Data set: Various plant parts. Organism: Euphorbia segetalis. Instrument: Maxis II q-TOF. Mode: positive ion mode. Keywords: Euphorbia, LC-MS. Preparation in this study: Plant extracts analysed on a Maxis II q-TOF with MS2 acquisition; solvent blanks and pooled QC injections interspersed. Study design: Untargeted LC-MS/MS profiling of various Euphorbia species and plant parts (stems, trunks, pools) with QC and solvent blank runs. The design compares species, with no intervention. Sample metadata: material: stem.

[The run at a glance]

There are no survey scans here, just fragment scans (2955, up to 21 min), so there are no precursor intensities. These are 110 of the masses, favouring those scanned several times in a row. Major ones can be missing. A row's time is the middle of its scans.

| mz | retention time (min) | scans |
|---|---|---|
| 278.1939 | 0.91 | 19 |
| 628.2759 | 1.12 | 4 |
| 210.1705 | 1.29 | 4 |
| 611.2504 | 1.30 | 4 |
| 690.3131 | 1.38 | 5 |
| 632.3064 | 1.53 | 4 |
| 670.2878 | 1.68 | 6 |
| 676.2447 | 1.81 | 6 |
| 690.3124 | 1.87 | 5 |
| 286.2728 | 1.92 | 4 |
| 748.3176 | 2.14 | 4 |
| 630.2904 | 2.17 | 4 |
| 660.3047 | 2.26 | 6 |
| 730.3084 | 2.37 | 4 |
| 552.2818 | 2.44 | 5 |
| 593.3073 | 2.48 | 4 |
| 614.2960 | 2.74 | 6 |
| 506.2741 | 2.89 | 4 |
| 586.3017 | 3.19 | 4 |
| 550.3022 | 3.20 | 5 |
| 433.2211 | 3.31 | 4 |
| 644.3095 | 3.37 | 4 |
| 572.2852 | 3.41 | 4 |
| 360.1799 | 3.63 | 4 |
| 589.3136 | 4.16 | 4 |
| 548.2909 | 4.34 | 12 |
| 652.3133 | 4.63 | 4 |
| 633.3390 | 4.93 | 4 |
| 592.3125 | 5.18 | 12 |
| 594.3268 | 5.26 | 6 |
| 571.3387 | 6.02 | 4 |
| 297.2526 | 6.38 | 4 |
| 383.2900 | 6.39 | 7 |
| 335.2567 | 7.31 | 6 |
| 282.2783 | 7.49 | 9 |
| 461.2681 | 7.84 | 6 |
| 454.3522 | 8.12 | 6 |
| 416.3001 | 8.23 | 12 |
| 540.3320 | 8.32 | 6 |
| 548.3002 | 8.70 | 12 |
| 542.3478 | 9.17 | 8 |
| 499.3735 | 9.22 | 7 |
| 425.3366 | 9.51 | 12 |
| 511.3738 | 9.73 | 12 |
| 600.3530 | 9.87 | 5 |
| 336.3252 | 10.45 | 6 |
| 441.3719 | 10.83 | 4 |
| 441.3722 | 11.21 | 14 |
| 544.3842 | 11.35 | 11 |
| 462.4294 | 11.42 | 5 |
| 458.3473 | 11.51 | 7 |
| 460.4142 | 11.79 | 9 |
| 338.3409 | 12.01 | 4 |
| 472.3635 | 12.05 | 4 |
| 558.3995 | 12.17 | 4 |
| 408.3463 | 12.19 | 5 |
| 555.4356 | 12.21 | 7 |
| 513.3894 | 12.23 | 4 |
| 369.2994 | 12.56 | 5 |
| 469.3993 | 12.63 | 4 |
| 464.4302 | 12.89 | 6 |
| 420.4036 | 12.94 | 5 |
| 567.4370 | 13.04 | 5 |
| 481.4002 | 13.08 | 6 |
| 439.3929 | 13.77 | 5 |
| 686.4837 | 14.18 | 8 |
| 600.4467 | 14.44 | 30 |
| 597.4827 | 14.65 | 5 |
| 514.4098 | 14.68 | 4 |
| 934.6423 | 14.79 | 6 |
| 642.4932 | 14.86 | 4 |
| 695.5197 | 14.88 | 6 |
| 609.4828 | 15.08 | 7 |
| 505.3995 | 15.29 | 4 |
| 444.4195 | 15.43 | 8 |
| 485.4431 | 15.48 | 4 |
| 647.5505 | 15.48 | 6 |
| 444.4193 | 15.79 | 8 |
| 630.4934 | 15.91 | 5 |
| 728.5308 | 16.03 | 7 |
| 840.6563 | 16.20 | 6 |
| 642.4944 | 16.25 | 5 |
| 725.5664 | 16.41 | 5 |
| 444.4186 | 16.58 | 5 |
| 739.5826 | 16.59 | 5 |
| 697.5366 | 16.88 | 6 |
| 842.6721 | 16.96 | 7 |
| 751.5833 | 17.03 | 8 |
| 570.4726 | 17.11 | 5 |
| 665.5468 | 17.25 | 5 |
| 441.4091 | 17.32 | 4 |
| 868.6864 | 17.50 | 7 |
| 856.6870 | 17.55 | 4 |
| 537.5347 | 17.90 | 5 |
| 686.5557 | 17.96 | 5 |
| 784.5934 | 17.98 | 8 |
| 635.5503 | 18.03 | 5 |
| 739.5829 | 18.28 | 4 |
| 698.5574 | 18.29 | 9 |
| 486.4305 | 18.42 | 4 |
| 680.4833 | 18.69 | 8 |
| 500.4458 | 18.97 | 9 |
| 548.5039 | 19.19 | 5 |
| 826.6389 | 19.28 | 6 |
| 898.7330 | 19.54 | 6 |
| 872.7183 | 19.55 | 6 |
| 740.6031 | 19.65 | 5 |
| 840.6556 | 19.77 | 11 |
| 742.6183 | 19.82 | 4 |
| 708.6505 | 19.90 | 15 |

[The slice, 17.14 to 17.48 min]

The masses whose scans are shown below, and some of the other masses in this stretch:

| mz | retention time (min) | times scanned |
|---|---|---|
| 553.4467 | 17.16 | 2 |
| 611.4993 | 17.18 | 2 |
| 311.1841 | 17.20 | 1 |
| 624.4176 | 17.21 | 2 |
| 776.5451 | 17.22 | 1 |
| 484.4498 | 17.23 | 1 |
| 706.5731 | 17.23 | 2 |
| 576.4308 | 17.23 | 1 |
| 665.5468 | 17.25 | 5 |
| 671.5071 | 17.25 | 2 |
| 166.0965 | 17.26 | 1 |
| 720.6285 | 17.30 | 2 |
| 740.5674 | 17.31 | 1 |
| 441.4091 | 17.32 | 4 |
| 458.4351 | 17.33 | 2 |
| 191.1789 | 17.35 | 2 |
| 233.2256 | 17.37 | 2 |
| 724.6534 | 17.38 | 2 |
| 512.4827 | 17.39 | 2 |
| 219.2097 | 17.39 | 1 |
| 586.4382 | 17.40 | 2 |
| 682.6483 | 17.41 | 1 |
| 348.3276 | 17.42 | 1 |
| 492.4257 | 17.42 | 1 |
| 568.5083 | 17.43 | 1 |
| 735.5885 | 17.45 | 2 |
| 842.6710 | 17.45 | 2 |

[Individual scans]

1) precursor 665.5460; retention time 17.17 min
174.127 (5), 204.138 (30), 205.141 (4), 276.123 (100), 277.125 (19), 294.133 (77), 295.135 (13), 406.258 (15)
Ion formula probably C39H73N2O6+. (p = 0.51).
Assigned peaks:
294.133: C15H20NO5+
276.123: C15H18NO4+
204.138: C13H18NO+
174.127: C12H16N+

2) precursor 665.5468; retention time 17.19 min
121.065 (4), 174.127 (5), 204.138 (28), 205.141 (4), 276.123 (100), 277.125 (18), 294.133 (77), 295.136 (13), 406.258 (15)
Ion formula probably C39H73N2O6+. (p = 0.51).
Assigned peaks:
294.133: C15H20NO5+
276.123: C15H18NO4+
204.138: C13H18NO+
174.127: C12H16N+
121.065: C8H9O+

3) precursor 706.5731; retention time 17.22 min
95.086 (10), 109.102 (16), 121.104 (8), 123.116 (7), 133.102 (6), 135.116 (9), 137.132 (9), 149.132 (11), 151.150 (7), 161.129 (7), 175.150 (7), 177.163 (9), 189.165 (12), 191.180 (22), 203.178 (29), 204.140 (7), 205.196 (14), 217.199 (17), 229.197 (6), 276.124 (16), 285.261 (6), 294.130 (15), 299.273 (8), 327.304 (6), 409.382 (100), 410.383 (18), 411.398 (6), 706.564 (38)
Low-mass fragments fit 109.102 C8H13+, 95.086 C7H11+.

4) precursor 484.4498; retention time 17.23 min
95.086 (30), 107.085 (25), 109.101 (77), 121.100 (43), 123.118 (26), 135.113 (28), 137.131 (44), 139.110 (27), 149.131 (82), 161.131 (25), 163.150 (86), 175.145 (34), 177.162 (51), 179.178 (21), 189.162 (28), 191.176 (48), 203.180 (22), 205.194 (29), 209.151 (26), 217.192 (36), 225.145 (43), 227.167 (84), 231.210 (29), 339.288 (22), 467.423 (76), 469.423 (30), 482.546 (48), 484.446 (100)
Ion formula probably C33H58NO+. This ion alone may not settle the call. (p = 0.69).
Assigned peaks:
484.446: precursor
467.423: C33H55O+ (NH3 lost)
231.210: C17H27+
205.194: C15H25+
203.180: C15H23+
189.162: C14H21+
179.178: C13H23+
177.162: C13H21+
163.150: C12H19+
161.131: C12H17+
149.131: C11H17+
139.110: C9H15O+
137.131: C10H17+
123.118: C9H15+
121.100: C9H13+
109.101: C8H13+
107.085: C8H11+
95.086: C7H11+

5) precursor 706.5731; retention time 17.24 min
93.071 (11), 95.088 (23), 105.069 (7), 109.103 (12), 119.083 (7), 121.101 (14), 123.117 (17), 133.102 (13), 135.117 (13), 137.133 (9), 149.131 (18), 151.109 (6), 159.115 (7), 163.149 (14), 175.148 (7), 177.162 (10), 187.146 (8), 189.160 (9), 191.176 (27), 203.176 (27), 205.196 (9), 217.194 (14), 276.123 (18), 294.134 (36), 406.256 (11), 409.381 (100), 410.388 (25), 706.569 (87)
Low-mass fragments fit 163.149 C12H19+, 137.133 C10H17+, 135.117 C10H15+, 109.103 C8H13+, 93.071 C7H9+.

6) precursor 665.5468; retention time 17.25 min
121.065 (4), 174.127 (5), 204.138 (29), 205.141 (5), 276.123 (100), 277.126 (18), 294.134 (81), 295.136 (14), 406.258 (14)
Ion formula probably C39H73N2O6+. (p = 0.51).
Assigned peaks:
294.134: C15H20NO5+
276.123: C15H18NO4+
204.138: C13H18NO+
174.127: C12H16N+
121.065: C8H9O+

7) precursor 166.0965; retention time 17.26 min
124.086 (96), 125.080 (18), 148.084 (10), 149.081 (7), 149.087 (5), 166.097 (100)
Likely formula C8H11N3O ([M+H]+, ion C8H12N3O+). This scan alone may not settle the call. (p = 0.74).
Structure candidates for C8H11N3O [M+H]+, most likely first:
N-(2,5-dimethylpyrimidin-4-yl)acetamide, CC(=O)Nc1nc(C)ncc1C (in silico) 0.06
N-(2,6-dimethylpyrimidin-4-yl)acetamide, CC(=O)Nc1cc(C)nc(C)n1 (in silico) 0.04
N-(4,6-dimethylpyrimidin-2-yl)acetamide, CC(=O)Nc1nc(C)cc(C)n1 0.04
not listed 0.86
Assigned peaks:
166.097: precursor
124.086: C6H10N3+ (C2H2O lost)

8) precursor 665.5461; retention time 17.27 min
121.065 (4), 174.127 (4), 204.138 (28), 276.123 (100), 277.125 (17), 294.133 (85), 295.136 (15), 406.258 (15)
Ion formula probably C39H73N2O6+. (p = 0.51).
Assigned peaks:
294.133: C15H20NO5+
276.123: C15H18NO4+
204.138: C13H18NO+
174.127: C12H16N+
121.065: C8H9O+

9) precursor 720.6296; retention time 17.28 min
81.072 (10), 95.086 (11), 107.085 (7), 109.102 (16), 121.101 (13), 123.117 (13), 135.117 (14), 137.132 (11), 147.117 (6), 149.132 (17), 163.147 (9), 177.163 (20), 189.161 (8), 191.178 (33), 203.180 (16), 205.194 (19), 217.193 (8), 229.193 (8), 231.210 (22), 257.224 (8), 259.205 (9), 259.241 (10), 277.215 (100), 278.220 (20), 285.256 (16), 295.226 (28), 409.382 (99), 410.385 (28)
Tentative formulas, best first: C48H82NO3+ 0.20. Low-mass fragments fit 135.117 C10H15+, 109.102 C8H13+, 95.086 C7H11+.

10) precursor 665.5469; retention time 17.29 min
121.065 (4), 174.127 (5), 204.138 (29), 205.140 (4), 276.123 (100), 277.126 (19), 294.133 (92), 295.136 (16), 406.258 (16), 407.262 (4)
Ion formula probably C39H73N2O6+. (p = 0.51).
Assigned peaks:
294.133: C15H20NO5+
276.123: C15H18NO4+
204.138: C13H18NO+
174.127: C12H16N+
121.065: C8H9O+

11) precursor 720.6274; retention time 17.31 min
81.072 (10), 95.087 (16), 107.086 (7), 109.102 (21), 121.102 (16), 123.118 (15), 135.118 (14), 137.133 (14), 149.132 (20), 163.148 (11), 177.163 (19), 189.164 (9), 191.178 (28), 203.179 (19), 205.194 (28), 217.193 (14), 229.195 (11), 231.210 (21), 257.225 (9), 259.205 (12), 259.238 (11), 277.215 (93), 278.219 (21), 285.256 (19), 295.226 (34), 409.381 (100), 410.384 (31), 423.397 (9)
Low-mass fragments fit 163.148 C12H19+, 135.118 C10H15+, 123.118 C9H15+, 121.102 C9H13+, 109.102 C8H13+, 95.087 C7H11+.

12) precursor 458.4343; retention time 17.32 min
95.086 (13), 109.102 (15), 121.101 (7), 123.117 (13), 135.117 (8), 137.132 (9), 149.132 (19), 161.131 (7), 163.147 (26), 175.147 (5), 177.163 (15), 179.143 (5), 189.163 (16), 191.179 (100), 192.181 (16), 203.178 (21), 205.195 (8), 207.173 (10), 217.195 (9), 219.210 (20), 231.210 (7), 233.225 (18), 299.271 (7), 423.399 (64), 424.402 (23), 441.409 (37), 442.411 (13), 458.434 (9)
The ion is C31H56NO+. This scan alone may not settle the call. (p = 0.95).
Assigned peaks:
458.434: precursor
441.409: C31H53O+ (NH3 lost)
423.399: C31H51+ (H2O + NH3 lost)
299.271: C22H35+
233.225: C17H29+
231.210: C17H27+
219.210: C16H27+
217.195: C16H25+
207.173: C14H23O+
205.195: C15H25+
203.178: C15H23+
191.179: C14H23+
189.163: C14H21+
179.143: C12H19O+
177.163: C13H21+
175.147: C13H19+
163.147: C12H19+
161.131: C12H17+
149.132: C11H17+
137.132: C10H17+
135.117: C10H15+
123.117: C9H15+
121.101: C9H13+
109.102: C8H13+
95.086: C7H11+

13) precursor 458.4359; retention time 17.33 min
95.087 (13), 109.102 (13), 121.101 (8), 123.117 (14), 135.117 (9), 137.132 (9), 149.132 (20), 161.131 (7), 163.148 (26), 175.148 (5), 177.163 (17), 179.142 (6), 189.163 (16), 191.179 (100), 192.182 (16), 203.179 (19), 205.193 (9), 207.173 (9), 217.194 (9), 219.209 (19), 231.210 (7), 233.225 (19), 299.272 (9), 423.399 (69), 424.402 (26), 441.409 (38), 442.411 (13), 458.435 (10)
The ion is C31H56NO+. This scan alone may not settle the call. (p = 0.92).
Assigned peaks:
458.435: precursor
441.409: C31H53O+ (NH3 lost)
423.399: C31H51+ (H2O + NH3 lost)
299.272: C22H35+
233.225: C17H29+
231.210: C17H27+
219.209: C16H27+
217.194: C16H25+
207.173: C14H23O+
205.193: C15H25+
203.179: C15H23+
191.179: C14H23+
189.163: C14H21+
179.142: C12H19O+
177.163: C13H21+
175.148: C13H19+
163.148: C12H19+
161.131: C12H17+
149.132: C11H17+
137.132: C10H17+
135.117: C10H15+
123.117: C9H15+
121.101: C9H13+
109.102: C8H13+
95.087: C7H11+

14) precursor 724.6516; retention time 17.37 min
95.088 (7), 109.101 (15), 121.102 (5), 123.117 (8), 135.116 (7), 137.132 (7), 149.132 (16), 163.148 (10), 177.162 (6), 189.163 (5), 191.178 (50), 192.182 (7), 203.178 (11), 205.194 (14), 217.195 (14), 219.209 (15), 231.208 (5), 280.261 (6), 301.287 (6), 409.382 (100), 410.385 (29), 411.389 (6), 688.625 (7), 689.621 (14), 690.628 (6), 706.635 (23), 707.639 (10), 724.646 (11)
Mass differences fit H2O to 706.635. Low-mass fragments fit 121.102 C9H13+.

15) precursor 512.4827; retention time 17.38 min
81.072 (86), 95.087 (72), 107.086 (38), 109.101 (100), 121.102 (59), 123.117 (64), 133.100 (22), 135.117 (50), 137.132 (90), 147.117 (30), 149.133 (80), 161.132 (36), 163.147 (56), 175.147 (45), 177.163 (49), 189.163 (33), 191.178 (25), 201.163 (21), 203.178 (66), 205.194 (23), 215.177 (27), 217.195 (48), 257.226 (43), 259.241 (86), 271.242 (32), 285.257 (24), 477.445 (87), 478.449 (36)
Likely formula C35H58O ([M+NH4]+, ion C35H62NO+). (p = 0.83).
Assigned peaks:
477.445: C35H57+ (H2O + NH3 lost)
285.257: C21H33+
271.242: C20H31+
259.241: C19H31+
257.226: C19H29+
217.195: C16H25+
215.177: C16H23+
205.194: C15H25+
203.178: C15H23+
201.163: C15H21+
191.178: C14H23+
189.163: C14H21+
177.163: C13H21+
175.147: C13H19+
163.147: C12H19+
161.132: C12H17+
149.133: C11H17+
147.117: C11H15+
137.132: C10H17+
135.117: C10H15+
133.100: C10H13+
123.117: C9H15+
121.102: C9H13+
109.101: C8H13+
107.086: C8H11+
95.087: C7H11+

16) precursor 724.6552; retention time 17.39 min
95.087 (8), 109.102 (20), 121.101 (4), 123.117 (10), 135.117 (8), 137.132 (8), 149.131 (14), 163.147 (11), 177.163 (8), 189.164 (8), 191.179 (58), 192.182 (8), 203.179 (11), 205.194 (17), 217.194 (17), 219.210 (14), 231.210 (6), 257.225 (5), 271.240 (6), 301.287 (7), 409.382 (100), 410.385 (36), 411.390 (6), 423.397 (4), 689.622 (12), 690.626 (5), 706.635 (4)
Tentative formulas, best first: C48H86NO3+ 0.28. Mass differences fit H2O + NH3 to 689.622. Low-mass fragments fit 109.102 C8H13+, 95.087 C7H11+.

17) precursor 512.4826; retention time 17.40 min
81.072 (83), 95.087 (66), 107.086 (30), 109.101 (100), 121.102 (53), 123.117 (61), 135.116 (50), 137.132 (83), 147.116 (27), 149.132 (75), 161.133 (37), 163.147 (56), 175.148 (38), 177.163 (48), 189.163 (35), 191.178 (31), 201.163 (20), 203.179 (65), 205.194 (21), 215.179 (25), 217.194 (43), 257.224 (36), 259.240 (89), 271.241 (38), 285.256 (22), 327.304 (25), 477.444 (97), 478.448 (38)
Likely formula C35H58O ([M+NH4]+, ion C35H62NO+). (p = 0.83).
Assigned peaks:
477.444: C35H57+ (H2O + NH3 lost)
327.304: C24H39+
285.256: C21H33+
271.241: C20H31+
259.240: C19H31+
257.224: C19H29+
217.194: C16H25+
215.179: C16H23+
205.194: C15H25+
203.179: C15H23+
201.163: C15H21+
191.178: C14H23+
189.163: C14H21+
177.163: C13H21+
175.148: C13H19+
163.147: C12H19+
161.133: C12H17+
149.132: C11H17+
147.116: C11H15+
137.132: C10H17+
135.116: C10H15+
123.117: C9H15+
121.102: C9H13+
109.101: C8H13+
107.086: C8H11+
95.087: C7H11+

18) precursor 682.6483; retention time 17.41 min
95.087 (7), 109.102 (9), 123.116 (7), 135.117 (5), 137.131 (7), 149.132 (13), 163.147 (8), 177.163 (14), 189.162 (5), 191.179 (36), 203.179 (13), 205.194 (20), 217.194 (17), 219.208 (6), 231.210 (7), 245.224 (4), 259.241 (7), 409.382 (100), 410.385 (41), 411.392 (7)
Likely formula C46H80O2 ([M+NH4]+, ion C46H84NO2+). This scan alone may not settle the call. (p = 0.87).
Assigned peaks:
409.382: C30H49+
259.241: C19H31+
245.224: C18H29+
231.210: C17H27+
219.208: C16H27+
217.194: C16H25+
205.194: C15H25+
203.179: C15H23+
191.179: C14H23+
189.162: C14H21+
177.163: C13H21+
163.147: C12H19+
149.132: C11H17+
137.131: C10H17+
135.117: C10H15+
123.116: C9H15+
109.102: C8H13+
95.087: C7H11+

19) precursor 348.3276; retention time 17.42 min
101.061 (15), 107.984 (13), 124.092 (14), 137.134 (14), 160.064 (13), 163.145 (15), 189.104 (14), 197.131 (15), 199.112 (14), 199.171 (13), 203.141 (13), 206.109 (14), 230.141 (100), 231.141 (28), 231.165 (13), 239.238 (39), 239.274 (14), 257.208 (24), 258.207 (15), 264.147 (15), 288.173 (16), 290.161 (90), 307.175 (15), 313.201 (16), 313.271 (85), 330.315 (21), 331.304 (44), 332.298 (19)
Mass differences fit H2O to 330.315. Low-mass fragments fit 101.061 C5H9O2+.

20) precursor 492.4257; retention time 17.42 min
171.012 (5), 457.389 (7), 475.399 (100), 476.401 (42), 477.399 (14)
Tentative formulas, best first: C27H58NO6+ 0.83. Assuming C27H58NO6+: fragments: 475.399 C27H55O6+, 457.389 C27H53O5+. Mass differences fit NH3 to 475.399.

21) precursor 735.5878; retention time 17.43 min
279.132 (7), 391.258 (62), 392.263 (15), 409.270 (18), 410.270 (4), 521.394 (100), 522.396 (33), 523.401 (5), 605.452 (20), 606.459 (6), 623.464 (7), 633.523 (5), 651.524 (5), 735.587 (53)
Ion formula probably C43H79N2O7+. (p = 0.70).
Assigned peaks:
735.587: precursor
633.523: C38H69N2O5+
623.464: C35H63N2O7+
605.452: C35H61N2O6+
521.394: C30H53N2O5+
409.270: C22H37N2O5+
279.132: C14H19N2O4+

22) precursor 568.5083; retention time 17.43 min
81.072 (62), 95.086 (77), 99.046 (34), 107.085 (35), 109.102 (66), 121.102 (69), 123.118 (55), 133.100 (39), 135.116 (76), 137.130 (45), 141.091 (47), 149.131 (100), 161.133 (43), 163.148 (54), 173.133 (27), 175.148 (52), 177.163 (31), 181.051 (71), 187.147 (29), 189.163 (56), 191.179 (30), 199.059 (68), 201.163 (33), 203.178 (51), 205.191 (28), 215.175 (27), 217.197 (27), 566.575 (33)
Ion formula probably C38H66NO2+. (p = 0.58).
Assigned peaks:
203.178: C15H23+
201.163: C15H21+
191.179: C14H23+
189.163: C14H21+
187.147: C14H19+
177.163: C13H21+
175.148: C13H19+
173.133: C13H17+
163.148: C12H19+
161.133: C12H17+
149.131: C11H17+
141.091: C8H13O2+
137.130: C10H17+
135.116: C10H15+
133.100: C10H13+
123.118: C9H15+
121.102: C9H13+
109.102: C8H13+
107.085: C8H11+
95.086: C7H11+

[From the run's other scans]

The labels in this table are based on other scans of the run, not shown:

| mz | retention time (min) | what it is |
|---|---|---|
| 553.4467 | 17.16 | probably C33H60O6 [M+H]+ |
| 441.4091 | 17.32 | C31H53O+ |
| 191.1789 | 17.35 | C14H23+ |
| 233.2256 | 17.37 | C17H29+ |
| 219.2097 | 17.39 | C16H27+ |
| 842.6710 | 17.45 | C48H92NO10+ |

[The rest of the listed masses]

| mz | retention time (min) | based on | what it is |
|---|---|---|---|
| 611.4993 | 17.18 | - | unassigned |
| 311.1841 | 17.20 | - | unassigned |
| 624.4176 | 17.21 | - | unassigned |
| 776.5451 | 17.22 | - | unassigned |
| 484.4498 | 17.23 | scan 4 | tentatively C33H58NO+ |
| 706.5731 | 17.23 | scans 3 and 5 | unassigned |
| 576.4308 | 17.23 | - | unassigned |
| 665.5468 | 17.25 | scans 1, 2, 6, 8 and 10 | tentatively C39H73N2O6+ |
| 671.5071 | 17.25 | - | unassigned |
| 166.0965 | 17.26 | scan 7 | probably C8H11N3O [M+H]+ |
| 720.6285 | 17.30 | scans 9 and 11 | unassigned |
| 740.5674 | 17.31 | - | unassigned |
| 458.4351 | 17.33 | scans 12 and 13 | probably C31H56NO+ |
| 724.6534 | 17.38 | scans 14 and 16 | unassigned |
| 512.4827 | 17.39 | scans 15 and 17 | probably C35H58O [M+NH4]+ |
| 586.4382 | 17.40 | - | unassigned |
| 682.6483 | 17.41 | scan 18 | probably C46H80O2 [M+NH4]+ |
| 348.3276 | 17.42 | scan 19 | unassigned |
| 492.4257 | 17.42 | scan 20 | unassigned |
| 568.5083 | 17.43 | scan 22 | tentatively C38H66NO2+ |
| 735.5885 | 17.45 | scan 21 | tentatively C43H79N2O7+ |